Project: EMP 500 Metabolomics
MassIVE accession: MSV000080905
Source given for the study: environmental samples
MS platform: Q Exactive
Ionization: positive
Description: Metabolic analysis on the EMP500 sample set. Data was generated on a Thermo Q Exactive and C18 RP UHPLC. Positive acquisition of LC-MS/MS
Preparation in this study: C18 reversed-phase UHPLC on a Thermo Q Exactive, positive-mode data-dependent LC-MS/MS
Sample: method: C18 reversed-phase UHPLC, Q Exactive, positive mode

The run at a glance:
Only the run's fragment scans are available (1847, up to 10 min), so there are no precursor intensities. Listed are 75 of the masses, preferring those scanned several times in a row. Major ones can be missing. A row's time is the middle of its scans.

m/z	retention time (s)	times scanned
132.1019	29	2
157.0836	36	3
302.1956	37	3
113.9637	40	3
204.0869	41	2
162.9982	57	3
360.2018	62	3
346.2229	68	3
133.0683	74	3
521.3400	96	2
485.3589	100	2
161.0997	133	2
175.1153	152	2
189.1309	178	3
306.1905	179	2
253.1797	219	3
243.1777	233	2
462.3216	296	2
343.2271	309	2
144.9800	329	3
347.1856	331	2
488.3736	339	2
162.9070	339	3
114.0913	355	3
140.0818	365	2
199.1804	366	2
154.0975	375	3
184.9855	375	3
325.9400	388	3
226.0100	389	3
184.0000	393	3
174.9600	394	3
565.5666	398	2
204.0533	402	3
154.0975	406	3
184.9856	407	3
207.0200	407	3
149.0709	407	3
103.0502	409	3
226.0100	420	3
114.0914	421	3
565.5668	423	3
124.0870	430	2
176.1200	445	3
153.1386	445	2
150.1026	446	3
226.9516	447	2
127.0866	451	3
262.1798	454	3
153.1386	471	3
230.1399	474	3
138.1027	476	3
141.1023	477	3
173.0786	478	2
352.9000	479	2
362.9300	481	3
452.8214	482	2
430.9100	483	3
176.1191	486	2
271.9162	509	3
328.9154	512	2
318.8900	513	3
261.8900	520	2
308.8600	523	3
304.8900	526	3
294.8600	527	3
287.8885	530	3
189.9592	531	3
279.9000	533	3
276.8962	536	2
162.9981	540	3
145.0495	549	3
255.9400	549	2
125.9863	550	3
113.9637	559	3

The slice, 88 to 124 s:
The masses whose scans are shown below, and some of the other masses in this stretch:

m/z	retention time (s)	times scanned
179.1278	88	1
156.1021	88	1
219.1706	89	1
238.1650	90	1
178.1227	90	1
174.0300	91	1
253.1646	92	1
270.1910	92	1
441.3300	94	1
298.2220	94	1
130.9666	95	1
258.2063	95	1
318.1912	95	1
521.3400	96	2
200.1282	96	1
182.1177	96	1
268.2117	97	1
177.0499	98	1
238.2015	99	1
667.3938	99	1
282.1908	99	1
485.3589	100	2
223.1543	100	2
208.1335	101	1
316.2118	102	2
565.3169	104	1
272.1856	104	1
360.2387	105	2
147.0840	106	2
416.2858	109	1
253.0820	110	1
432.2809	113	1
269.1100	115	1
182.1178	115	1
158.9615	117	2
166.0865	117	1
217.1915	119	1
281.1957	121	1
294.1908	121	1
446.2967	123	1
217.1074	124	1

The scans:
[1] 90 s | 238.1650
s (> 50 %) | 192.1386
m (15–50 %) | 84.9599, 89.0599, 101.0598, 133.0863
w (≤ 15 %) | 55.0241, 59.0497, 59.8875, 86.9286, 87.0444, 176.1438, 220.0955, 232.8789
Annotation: Best ion formula, uncertain: C10H24NO5+.

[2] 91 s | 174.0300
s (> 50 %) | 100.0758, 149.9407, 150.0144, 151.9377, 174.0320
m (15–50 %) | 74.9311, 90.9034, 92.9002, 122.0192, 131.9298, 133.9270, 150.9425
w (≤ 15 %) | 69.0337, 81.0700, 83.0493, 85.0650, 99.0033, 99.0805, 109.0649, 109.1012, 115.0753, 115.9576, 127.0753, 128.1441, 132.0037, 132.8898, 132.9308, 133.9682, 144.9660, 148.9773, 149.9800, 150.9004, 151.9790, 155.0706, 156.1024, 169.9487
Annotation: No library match. No formula scored well. Low-mass fragments fit 85.0650 C5H9O+, 83.0493 C5H7O+.

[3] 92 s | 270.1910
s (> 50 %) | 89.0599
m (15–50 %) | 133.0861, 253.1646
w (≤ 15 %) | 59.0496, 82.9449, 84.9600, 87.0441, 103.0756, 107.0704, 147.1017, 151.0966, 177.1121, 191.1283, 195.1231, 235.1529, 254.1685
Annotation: Likely formula C11H24O6 ([M+NH4]+, ion C11H28NO6+). (p = 0.99). Likely class: Organooxygen compounds.
Ranked candidates for C11H24O6 [M+NH4]+: CC(CO)OCCOCCOCCOCCO (in silico) 10%; CC(O)COCCOCCOCCOCCO 10%; 2,5,8,11,14-Pentaoxahexadecan-16-ol, COCCOCCOCCOCCOCCO 7%; not listed 73%
Fragment ions: 59.0496 C3H7O+; 87.0441 C4H7O2+; 89.0599 C4H9O2+; 103.0756 C5H11O2+; 133.0861 C6H13O3+; 147.1017 C7H15O3+; 151.0966 C6H15O4+; 177.1121 C8H17O4+; 195.1231 C8H19O5+; 253.1646 C11H25O6+

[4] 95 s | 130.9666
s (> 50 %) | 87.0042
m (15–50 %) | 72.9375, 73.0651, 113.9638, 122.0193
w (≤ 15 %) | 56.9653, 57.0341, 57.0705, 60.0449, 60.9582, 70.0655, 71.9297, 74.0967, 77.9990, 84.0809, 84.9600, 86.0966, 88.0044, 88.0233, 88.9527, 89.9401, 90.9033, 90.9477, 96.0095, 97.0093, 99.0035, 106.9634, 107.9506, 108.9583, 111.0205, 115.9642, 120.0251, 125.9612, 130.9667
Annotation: Likely iron adduct ion: FeC2H5NO2+. (p = 0.97)

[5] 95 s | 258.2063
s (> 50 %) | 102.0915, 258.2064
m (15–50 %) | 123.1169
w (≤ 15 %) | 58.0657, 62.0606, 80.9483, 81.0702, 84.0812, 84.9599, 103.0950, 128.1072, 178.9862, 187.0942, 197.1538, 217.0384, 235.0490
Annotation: Likely formula C14H27NO3 ([M+H]+, ion C14H28NO3+). (p = 0.77).
Ranked candidates for C14H27NO3 [M+H]+: CCC(=O)OC1CC(C)(C)N(CCO)C(C)(C)C1 (in silico) 6%; CCOC(=O)C1CC(C)(C)N(CCO)C(C)(C)C1 6%; not listed 88%
Fragment ions: 62.0606 C2H8NO+; 81.0702 C6H9+; 102.0915 C5H12NO+; 123.1169 C9H15+; 258.2064 precursor

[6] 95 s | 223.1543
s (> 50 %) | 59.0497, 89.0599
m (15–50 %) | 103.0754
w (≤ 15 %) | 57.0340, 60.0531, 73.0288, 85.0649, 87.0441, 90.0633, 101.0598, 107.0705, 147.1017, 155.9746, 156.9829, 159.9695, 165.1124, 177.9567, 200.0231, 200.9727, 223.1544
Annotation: Likely Tetraglyme, COCCOCCOCCOCCOC or a close isomer (C10H22O5, [M+H]+). (p = 0.73). Likely class: Organooxygen compounds.
Ranked candidates for C10H22O5 [M+H]+: Tetraglyme, COCCOCCOCCOCCOC 39%; CC(O)COC(C)COCCOCCO (in silico) 4%; not listed 57%
Fragment ions: 59.0497 C3H7O+; 89.0599 C4H9O2+; 103.0754 C5H11O2+; 107.0705 C4H11O3+; 147.1017 C7H15O3+; 165.1124 C7H17O4+; 223.1544 precursor

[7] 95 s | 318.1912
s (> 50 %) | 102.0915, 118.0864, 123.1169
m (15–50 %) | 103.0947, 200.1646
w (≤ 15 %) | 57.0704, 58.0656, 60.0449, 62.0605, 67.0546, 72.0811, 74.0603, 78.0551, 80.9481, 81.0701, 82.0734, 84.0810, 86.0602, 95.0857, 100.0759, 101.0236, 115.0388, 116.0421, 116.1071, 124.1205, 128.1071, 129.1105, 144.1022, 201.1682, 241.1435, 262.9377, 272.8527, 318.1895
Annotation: Best ion formula, uncertain: C15H28NO6+. Another ion of the same compound would help confirm this. (p = 0.89).
Fragment ions: 72.0811 C4H10N+; 78.0551 C2H8NO2+; 81.0701 C6H9+; 100.0759 C5H10NO+; 102.0915 C5H12NO+; 116.1071 C6H14NO+; 118.0864 C5H12NO2+; 123.1169 C9H15+; 144.1022 C7H14NO2+; 200.1646 C11H22NO2+; 318.1895 precursor

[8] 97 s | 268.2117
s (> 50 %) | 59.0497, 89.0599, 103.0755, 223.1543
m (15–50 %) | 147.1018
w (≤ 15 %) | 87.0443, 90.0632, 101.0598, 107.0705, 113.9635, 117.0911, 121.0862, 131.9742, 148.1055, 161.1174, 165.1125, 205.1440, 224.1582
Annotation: Likely formula C12H26O5 ([M+NH4]+, ion C12H30NO5+). This scan alone may not settle the call. (p = 0.71).
Fragment ions: 59.0497 C3H7O+; 89.0599 C4H9O2+; 103.0755 C5H11O2+; 107.0705 C4H11O3+; 147.1018 C7H15O3+; 165.1125 C7H17O4+; 205.1440 C10H21O4+; 223.1543 C10H23O5+

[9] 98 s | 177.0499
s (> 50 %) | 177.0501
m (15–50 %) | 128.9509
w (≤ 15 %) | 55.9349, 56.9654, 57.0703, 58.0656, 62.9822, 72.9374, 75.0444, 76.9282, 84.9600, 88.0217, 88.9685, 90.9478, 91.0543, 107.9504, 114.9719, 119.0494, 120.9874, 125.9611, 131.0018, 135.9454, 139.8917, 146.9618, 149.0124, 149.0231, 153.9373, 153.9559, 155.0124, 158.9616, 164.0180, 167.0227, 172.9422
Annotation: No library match. No formula scored well. Precursor loses C4H8 to 120.9874. Low-mass fragments fit 91.0543 C7H7+.

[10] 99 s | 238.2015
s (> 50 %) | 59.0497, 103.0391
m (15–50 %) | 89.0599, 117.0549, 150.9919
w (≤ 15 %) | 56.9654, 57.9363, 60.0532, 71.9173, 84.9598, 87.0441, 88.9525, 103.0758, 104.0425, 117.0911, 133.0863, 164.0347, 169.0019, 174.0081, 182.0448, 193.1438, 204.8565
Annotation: Best ion formula, uncertain: C11H28NO4+. This scan alone may not settle the call. (p = 0.77).
Fragment ions: 59.0497 C3H7O+; 89.0599 C4H9O2+; 103.0391 C4H7O3+; 103.0758 C5H11O2+; 117.0549 C5H9O3+; 117.0911 C6H13O2+; 193.1438 C9H21O4+

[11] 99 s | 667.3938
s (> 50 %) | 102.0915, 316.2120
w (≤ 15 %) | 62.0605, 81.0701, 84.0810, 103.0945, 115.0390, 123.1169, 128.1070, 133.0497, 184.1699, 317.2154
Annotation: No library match. No formula scored well. Low-mass fragments fit 123.1169 C9H15+, 102.0915 C5H12NO+.

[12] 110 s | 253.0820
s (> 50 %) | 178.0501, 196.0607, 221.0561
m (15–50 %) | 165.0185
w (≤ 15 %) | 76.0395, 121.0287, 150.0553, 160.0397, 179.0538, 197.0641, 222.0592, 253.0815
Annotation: The ion is C11H13N2O5+. (p = 0.94). Likely class: Benzene and substituted derivatives.
Fragment ions: 165.0185 C8H5O4+; 178.0501 C9H8NO3+; 196.0607 C9H10NO4+; 221.0561 C10H9N2O4+; 253.0815 precursor

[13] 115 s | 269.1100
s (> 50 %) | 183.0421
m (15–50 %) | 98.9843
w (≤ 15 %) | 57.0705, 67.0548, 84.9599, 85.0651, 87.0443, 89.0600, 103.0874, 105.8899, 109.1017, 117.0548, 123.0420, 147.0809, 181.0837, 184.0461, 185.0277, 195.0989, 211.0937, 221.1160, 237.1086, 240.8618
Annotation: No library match. No formula scored well. Low-mass fragments fit 117.0548 C5H9O3+, 87.0443 C4H7O2+, 85.0651 C5H9O+.

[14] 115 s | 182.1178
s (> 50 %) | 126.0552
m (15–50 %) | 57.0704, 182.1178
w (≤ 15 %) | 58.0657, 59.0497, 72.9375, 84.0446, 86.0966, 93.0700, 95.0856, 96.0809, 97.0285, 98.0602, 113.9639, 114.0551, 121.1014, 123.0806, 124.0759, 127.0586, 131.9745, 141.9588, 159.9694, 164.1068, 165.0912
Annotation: The ion is C10H16NO2+. (p = 1.00).
Fragment ions: 57.0704 C4H9+; 59.0497 C3H7O+; 97.0285 C5H5O2+; 123.0806 C8H11O+; 124.0759 C7H10NO+; 126.0552 C6H8NO2+; 182.1178 precursor

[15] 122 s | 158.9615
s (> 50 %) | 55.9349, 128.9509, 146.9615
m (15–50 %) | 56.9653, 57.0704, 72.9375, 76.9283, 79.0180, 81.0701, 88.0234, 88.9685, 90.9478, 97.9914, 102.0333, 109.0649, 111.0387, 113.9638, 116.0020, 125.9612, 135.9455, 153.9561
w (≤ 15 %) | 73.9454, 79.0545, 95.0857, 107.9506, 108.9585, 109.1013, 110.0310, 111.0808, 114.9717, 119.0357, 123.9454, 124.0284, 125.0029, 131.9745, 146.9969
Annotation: Reads as salt cluster ion. (p = 0.80)

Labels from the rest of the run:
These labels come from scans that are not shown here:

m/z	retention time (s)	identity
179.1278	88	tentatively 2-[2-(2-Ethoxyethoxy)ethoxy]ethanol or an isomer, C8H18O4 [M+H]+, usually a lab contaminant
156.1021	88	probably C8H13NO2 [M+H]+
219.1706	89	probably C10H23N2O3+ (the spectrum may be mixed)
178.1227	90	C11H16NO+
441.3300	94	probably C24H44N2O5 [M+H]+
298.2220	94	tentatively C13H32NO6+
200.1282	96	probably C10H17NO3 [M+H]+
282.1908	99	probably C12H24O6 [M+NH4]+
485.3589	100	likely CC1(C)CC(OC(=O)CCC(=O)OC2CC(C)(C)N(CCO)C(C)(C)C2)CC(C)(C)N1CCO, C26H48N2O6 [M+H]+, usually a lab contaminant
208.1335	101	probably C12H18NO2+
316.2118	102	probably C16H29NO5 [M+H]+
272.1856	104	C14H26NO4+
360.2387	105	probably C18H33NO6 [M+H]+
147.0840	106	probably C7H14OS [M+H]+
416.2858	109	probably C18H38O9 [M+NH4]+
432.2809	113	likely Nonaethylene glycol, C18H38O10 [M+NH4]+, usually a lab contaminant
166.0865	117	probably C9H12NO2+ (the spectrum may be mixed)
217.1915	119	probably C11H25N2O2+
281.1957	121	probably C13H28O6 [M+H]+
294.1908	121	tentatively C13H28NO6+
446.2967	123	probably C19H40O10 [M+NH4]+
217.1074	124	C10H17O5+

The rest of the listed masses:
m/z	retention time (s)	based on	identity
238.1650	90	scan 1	tentatively C10H24NO5+
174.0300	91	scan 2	unknown
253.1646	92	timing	probably [M+H]+ of the molecule that gives 270.1910 (C11H24O6)
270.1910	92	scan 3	probably C11H24O6 [M+NH4]+
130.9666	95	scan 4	probably an iron adduct ion
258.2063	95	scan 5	probably C14H27NO3 [M+H]+
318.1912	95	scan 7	tentatively C15H28NO6+
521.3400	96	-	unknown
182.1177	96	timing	probably [M+H-H2O]+ of the molecule that gives 200.1282 (C10H17NO3)
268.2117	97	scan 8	probably C12H26O5 [M+NH4]+
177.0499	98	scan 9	unknown
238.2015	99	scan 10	tentatively C11H28NO4+
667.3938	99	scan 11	unknown
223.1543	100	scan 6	likely Tetraglyme or an isomer, C10H22O5 [M+H]+, usually a lab contaminant
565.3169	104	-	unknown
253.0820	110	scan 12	C11H13N2O5+
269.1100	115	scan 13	unknown
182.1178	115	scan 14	C10H16NO2+
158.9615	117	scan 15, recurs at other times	probably a salt cluster ion (perhaps background, or a peak's tail)

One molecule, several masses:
- At 92 s, 2 masses probably come from one molecule, C11H24O6: 270.1910 [M+NH4]+ and 253.1646 [M+H]+.
- At 96 s, 2 masses probably come from one molecule, C10H17NO3: 200.1282 [M+H]+ and 182.1177 [M+H-H2O]+.